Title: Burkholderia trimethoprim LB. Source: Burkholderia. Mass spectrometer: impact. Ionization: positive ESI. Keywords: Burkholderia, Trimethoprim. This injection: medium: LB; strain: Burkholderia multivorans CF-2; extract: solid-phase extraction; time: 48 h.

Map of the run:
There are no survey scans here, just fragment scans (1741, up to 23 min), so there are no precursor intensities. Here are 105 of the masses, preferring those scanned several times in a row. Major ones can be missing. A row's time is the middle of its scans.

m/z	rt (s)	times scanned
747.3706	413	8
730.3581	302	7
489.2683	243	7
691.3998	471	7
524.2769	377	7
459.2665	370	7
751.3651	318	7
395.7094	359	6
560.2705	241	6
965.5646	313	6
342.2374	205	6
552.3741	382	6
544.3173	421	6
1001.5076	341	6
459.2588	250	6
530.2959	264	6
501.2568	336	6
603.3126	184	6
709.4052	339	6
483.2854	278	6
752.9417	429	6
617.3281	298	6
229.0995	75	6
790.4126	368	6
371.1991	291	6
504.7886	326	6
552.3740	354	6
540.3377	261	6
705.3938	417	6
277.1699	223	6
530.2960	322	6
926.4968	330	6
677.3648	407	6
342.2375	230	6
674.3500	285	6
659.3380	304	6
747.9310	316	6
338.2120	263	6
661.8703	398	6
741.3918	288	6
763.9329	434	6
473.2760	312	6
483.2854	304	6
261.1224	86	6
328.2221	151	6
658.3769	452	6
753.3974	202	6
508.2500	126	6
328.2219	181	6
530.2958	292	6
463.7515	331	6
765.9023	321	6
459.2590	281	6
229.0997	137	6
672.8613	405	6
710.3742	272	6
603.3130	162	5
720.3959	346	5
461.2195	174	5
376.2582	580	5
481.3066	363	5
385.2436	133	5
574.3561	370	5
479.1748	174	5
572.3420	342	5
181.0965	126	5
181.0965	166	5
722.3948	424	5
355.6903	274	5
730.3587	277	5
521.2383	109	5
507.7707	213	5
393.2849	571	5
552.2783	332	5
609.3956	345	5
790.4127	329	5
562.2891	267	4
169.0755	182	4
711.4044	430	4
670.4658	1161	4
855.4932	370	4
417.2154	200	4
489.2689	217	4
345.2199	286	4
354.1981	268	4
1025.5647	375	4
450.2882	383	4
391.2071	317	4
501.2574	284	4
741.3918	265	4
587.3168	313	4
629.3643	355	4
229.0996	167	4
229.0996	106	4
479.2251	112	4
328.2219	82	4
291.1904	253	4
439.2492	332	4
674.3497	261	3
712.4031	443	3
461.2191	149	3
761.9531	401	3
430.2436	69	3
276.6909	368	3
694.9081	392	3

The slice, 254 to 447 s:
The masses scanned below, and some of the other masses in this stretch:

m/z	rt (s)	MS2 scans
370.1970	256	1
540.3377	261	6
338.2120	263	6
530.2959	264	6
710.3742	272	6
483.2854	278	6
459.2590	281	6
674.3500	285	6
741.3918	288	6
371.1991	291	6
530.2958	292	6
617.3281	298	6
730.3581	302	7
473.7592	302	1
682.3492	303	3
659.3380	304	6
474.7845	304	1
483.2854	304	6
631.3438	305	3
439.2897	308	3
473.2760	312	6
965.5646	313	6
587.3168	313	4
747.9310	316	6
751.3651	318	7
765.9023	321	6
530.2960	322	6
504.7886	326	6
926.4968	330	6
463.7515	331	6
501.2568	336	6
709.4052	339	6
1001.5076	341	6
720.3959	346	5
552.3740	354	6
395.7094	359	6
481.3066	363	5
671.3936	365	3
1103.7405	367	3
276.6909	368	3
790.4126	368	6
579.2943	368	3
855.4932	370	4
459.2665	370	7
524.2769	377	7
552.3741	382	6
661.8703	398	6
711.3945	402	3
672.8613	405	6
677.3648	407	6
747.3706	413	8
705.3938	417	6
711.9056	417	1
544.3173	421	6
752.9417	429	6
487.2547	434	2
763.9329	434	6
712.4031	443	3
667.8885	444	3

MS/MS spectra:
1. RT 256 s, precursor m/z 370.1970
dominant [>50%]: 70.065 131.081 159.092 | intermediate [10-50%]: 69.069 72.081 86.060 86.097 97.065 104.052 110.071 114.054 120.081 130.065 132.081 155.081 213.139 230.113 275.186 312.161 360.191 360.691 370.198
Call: Small ions: 159.092 C10H11N2+, 155.081 C7H11N2O2+, 132.081 C9H10N+, 131.081 C5H11N2O2+, 130.065 C9H8N+, 114.054 C5H8NO2+, 110.071 C5H8N3+, 97.065 C6H9O+, 86.097 C5H12N+, 86.060 C4H8NO+, 72.081 C4H10N+, 70.065 C4H8N+, 69.069 C5H9+. Commonly read as 159.092 (tryptophan immonium), 130.065 (indole methylene), 110.071 (histidine immonium), though other structures fit. No formula scored well. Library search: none.

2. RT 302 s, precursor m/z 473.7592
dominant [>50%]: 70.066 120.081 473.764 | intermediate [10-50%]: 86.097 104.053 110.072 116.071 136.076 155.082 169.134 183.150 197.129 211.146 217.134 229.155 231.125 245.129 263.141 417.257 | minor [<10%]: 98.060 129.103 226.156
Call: Small ions: 169.134 C9H17N2O+, 116.071 C5H10NO2+, 98.060 C5H8NO+, 86.097 C5H12N+, 70.066 C4H8N+. Commonly read as 86.097 (leucine or isoleucine immonium), 70.066 (proline immonium), though other structures fit. No formula scored well. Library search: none.

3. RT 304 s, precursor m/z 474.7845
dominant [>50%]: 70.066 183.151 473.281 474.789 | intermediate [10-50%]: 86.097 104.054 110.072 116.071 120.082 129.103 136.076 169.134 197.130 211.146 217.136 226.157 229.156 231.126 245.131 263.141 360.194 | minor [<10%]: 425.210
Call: Small ions: 136.076 C8H10NO+, 70.066 C4H8N+. Commonly read as 70.066 (proline immonium), though other structures fit. No formula scored well. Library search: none.

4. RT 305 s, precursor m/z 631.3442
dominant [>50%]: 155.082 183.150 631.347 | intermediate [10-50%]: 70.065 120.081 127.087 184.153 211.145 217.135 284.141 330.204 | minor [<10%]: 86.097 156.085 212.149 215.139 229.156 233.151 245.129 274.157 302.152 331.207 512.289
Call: Ion C31H47N6O8+, likely [M+H]+ of C31H46N6O8; structure open. Estimated probability 0.99. Likely class: Polypeptides.
Peaks: m/z 70.065 C4H8N+; m/z 86.097 C5H12N+; m/z 127.087 C6H11N2O+; m/z 155.082 C7H11N2O2+; m/z 215.139 C10H19N2O3+; m/z 233.151 C11H17N6+; m/z 245.129 C14H17N2O2+; m/z 284.141 C18H20O3+•; m/z 631.347 precursor

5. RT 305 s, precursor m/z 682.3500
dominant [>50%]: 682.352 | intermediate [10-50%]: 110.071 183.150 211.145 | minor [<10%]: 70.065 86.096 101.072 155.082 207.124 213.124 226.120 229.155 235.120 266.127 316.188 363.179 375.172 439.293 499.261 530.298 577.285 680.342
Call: Formula C38H44FN7O4 ([M+H]+), rings plus double bonds: 20. No structure assigned.
Peaks: m/z 70.065 C4H8N+; m/z 86.096 C5H12N+; m/z 101.072 C4H9N2O+; m/z 213.124 C7H18FN2O4+; m/z 226.120 C7H17FN3O4+; m/z 235.120 C8H16FN4O3+; m/z 363.179 C19H21N7O+•; m/z 530.298 C36H37FN3+; m/z 682.352 precursor

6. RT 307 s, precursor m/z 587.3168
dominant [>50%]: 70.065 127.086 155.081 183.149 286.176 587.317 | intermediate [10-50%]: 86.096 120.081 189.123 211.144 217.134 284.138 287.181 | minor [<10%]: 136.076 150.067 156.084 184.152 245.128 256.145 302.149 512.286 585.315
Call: Ion C29H43N6O7+, likely [M+H]+ of C29H42N6O7; structure open. Estimated probability 0.97. Likely class: Polypeptides.
Peaks: m/z 70.065 C4H8N+; m/z 86.096 C5H12N+; m/z 127.086 C6H11N2O+; m/z 136.076 C8H10NO+; m/z 150.067 C7H8N3O+; m/z 155.081 C7H11N2O2+; m/z 189.123 C8H17N2O3+; m/z 217.134 C13H17N2O+; m/z 245.128 C14H17N2O2+; m/z 256.145 C15H18N3O+; m/z 284.138 C16H18N3O2+; m/z 286.176 C13H24N3O4+; m/z 302.149 C16H20N3O3+; m/z 512.286 C27H38N5O5+ loss of C2H5NO2
Structure candidates for C29H42N6O7 [M+H]+, most likely first: 18% CC(C)CC(NC(=O)C1CCCN1C(=O)C(Cc1ccccc1)NC(=O)C1CCCN1C(=O)CN)C(=O)NCC(=O)O (in silico); 82% something else

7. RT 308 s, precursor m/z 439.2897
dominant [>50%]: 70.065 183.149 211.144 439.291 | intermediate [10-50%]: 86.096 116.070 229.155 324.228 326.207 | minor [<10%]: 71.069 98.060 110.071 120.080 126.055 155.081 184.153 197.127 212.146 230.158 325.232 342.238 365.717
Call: Ion C22H39N4O5+, likely [M+H]+ of C22H38N4O5; structure open. Estimated probability 0.95. Likely class: Polypeptides.
Peaks: m/z 70.065 C4H8N+; m/z 86.096 C5H12N+; m/z 98.060 C5H8NO+; m/z 110.071 C5H8N3+; m/z 116.070 C5H10NO2+; m/z 126.055 C6H8NO2+; m/z 155.081 C7H11N2O2+; m/z 197.127 C10H17N2O2+; m/z 324.228 C17H30N3O3+; m/z 326.207 C16H28N3O4+; m/z 342.238 C17H32N3O4+ loss of C5H7NO; m/z 439.291 precursor
Structure candidates for C22H38N4O5 [M+H]+, most likely first: 4% CC(C)CC(N)C(=O)N1CCCC1C(=O)N1CCCC1C(=O)NC(CC(C)C)C(=O)O; 4% CCC(C)C(NC(=O)C1CCCN1C(=O)C1CCCN1C(=O)C(N)CC(C)C)C(=O)O (in silico); 3% CCC(C)C(N)C(=O)N1CCCC1C(=O)N1CCCC1C(=O)NC(C(=O)O)C(C)CC (in silico); 3% CCC(C)C(N)C(=O)N1CCCC1C(=O)N1CCCC1C(=O)NC(CC(C)C)C(=O)O (in silico); 86% something else

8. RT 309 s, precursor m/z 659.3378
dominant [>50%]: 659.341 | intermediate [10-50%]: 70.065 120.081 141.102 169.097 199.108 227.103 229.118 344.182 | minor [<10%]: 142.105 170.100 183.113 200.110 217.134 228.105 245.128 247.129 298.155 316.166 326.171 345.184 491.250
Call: Ion C32H47N6O9+, likely [M+H]+ of C32H46N6O9; structure open. Estimated probability 0.98. Likely class: Carboxylic acids and derivatives.
Peaks: m/z 70.065 C4H8N+; m/z 141.102 C7H13N2O+; m/z 169.097 C8H13N2O2+; m/z 183.113 C9H15N2O2+; m/z 199.108 C9H15N2O3+; m/z 217.134 C13H17N2O+; m/z 227.103 C10H15N2O4+; m/z 229.118 C10H17N2O4+; m/z 245.128 C14H17N2O2+; m/z 298.155 C17H20N3O2+; m/z 316.166 C17H22N3O3+; m/z 326.171 C15H24N3O5+; m/z 344.182 C15H26N3O6+; m/z 491.250 C24H35N4O7+; m/z 659.341 precursor
Structure candidates for C32H46N6O9 [M+H]+, most likely first: 24% CC(N)C(=O)N1CCCC1C(=O)NC(Cc1ccccc1)C(=O)N1CCCC1C(=O)NC(CCC(=O)O)C(=O)NC(C(=O)O)C(C)C (in silico); 76% something else

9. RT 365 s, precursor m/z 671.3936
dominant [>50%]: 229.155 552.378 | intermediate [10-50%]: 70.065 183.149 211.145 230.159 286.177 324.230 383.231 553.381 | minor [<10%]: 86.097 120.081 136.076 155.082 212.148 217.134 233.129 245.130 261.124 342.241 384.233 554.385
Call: Small ions: 155.082 C7H11N2O2+, 86.097 C5H12N+, 70.065 C4H8N+. No formula scored well. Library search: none.

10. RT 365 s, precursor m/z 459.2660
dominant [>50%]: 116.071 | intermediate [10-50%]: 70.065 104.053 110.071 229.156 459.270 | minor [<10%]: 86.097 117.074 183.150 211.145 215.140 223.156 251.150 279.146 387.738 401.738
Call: Small ions: 116.071 C5H10NO2+, 110.071 C5H8N3+, 86.097 C5H12N+, 70.065 C4H8N+. Commonly read as 110.071 (histidine immonium), 70.065 (proline immonium), though other structures fit. No formula scored well. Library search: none.

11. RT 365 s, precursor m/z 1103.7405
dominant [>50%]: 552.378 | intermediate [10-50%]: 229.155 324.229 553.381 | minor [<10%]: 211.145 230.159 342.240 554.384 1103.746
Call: Ion formula C56H99N10O12+; adduct and structure open. Some main peaks are unassigned, so the spectrum may be mixed.

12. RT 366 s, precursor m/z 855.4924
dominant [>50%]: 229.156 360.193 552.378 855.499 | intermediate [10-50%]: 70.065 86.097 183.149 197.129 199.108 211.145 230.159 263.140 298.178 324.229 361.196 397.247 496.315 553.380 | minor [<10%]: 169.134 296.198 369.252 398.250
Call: Ion C43H67N8O10+, likely [M+H]+ of C43H66N8O10; structure open. Estimated probability 0.94. Likely class: Polypeptides.
Peaks: m/z 70.065 C4H8N+; m/z 86.097 C5H12N+; m/z 169.134 C9H17N2O+; m/z 197.129 C10H17N2O2+; m/z 199.108 C9H15N2O3+; m/z 298.178 C15H20N7+; m/z 360.193 C20H22N7+; m/z 496.315 C29H42N3O4+; m/z 855.499 precursor
Structure candidates for C43H66N8O10 [M+H]+, most likely first: 46% CC(C)C(NC(=O)C(NC(=O)C1CCCN1C(=O)C(N)C(C)O)C(C)C)C(=O)NC(C(=O)N1CCCC1C(=O)N1CCCC1C(=O)NC(Cc1ccccc1)C(=O)O)C(C)C; 54% something else

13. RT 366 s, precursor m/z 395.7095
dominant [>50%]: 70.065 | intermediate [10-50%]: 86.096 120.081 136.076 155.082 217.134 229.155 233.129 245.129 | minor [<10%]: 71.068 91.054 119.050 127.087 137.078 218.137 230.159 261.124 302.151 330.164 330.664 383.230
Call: Small ions: 155.082 C7H11N2O2+, 136.076 C8H10NO+, 127.087 C6H11N2O+, 86.096 C5H12N+, 70.065 C4H8N+. Commonly read as 136.076 (tyrosine immonium), 70.065 (proline immonium), though other structures fit. No formula scored well. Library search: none.

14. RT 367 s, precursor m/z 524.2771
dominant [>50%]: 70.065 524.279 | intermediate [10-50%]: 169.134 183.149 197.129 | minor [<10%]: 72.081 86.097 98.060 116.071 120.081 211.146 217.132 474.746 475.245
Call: Small ions: 169.134 C9H17N2O+, 98.060 C5H8NO+, 86.097 C5H12N+, 72.081 C4H10N+, 70.065 C4H8N+. Commonly read as 86.097 (leucine or isoleucine immonium), 70.065 (proline immonium), though other structures fit. No formula scored well. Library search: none.

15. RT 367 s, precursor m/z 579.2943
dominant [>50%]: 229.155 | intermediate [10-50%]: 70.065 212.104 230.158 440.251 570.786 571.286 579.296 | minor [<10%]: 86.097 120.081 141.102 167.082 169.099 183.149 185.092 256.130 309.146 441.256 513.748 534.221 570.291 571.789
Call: Small ions: 86.097 C5H12N+, 70.065 C4H8N+. Commonly read as 70.065 (proline immonium), though other structures fit. No formula scored well. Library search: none.

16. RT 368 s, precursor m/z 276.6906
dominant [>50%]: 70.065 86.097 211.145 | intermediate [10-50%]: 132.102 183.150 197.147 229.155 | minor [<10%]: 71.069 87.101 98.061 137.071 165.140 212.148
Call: Small ions: 70.065 C4H8N+. Commonly read as 70.065 (proline immonium), though other structures fit. No formula scored well. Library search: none.

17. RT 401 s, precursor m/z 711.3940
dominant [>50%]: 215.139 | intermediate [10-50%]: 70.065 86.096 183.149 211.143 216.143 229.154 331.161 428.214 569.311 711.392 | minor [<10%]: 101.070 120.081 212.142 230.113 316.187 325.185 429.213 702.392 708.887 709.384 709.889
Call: Small ions: 101.070 C4H9N2O+, 86.096 C5H12N+, 70.065 C4H8N+. Commonly read as 70.065 (proline immonium), though other structures fit. No formula scored well. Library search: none.

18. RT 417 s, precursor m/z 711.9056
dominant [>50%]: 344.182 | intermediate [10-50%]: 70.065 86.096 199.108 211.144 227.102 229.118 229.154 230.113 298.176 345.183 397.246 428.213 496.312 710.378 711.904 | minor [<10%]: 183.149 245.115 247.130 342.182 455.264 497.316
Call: Small ions: 86.096 C5H12N+, 70.065 C4H8N+. Commonly read as 86.096 (leucine or isoleucine immonium), 70.065 (proline immonium), though other structures fit. No formula scored well. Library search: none.

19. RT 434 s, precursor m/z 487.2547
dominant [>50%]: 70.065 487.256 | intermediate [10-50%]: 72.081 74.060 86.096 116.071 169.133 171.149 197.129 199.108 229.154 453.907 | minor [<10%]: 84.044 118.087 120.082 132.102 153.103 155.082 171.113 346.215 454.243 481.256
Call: Small ions: 171.149 C9H19N2O+, 171.113 C8H15N2O2+, 169.133 C9H17N2O+, 132.102 C6H14NO2+, 116.071 C5H10NO2+, 86.096 C5H12N+, 84.044 C4H6NO+, 74.060 C3H8NO+, 72.081 C4H10N+, 70.065 C4H8N+. Commonly read as 86.096 (leucine or isoleucine immonium), 70.065 (proline immonium), though other structures fit. No formula scored well. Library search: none.

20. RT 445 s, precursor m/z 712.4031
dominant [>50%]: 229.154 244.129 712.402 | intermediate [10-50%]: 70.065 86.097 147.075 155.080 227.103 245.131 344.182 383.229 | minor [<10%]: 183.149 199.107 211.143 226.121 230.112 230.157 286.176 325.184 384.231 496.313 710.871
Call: Small ions: 86.097 C5H12N+, 70.065 C4H8N+. Commonly read as 70.065 (proline immonium), though other structures fit. No formula scored well. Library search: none.

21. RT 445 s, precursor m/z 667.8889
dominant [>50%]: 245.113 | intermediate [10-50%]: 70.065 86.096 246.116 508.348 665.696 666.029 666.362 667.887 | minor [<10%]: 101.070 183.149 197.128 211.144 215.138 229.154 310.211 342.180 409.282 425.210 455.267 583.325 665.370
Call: Small ions: 101.070 C4H9N2O+, 86.096 C5H12N+, 70.065 C4H8N+. Commonly read as 70.065 (proline immonium), though other structures fit. No formula scored well. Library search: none.

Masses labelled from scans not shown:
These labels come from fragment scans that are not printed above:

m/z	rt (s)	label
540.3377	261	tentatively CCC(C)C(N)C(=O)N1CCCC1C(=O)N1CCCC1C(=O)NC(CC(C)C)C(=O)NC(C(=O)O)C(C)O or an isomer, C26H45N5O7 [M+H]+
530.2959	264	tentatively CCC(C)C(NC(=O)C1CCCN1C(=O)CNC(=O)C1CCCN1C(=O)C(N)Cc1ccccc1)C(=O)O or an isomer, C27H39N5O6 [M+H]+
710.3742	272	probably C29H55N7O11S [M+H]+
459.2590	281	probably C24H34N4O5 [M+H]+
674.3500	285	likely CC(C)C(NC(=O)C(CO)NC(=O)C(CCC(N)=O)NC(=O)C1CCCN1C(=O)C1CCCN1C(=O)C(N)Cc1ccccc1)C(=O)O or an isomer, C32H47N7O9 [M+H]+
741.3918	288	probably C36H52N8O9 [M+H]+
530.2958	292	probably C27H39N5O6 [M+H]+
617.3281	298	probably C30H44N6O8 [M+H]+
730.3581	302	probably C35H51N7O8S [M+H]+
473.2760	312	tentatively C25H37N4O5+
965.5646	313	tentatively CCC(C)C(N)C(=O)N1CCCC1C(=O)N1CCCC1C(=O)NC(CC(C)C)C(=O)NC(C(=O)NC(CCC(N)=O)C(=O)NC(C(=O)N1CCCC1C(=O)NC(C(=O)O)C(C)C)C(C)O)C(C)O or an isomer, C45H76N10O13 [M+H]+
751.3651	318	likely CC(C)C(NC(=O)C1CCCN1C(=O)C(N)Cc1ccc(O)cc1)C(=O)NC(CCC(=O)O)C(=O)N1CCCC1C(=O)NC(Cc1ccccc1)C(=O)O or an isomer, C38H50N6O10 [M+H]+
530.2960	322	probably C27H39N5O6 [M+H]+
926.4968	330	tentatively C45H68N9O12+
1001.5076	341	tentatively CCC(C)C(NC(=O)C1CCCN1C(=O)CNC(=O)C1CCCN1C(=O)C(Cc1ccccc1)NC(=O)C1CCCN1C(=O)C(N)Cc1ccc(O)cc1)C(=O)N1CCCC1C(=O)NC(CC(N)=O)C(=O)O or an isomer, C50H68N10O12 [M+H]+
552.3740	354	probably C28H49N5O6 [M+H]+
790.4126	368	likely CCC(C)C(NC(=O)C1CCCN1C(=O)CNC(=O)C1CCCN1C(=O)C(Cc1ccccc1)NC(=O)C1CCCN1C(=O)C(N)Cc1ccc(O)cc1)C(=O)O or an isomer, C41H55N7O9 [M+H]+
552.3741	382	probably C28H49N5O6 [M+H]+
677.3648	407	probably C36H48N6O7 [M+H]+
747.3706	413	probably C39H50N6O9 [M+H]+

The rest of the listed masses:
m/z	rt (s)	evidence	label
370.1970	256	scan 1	unknown
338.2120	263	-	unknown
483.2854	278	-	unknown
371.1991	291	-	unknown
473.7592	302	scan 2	unknown
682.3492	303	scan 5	probably C38H44FN7O4 [M+H]+
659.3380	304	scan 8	probably C32H46N6O9 [M+H]+
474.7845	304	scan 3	unknown
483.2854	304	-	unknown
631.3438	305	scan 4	probably C31H46N6O8 [M+H]+
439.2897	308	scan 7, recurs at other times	probably C22H38N4O5 [M+H]+ (perhaps background, or a peak's tail)
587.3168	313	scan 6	probably C29H42N6O7 [M+H]+
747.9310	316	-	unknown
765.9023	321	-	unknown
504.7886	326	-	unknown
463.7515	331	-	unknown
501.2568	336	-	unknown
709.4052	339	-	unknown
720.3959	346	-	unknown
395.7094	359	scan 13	unknown
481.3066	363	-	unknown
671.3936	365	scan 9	unknown
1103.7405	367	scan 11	probably C56H99N10O12+ (the spectrum may be mixed)
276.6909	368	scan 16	unknown
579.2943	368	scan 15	unknown
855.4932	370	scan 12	probably C43H66N8O10 [M+H]+
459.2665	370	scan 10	unknown
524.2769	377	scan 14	unknown
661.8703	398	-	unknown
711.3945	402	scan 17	unknown
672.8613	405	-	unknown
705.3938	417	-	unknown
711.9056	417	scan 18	unknown
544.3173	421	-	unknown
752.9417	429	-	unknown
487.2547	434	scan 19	unknown
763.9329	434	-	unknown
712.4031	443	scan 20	unknown
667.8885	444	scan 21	unknown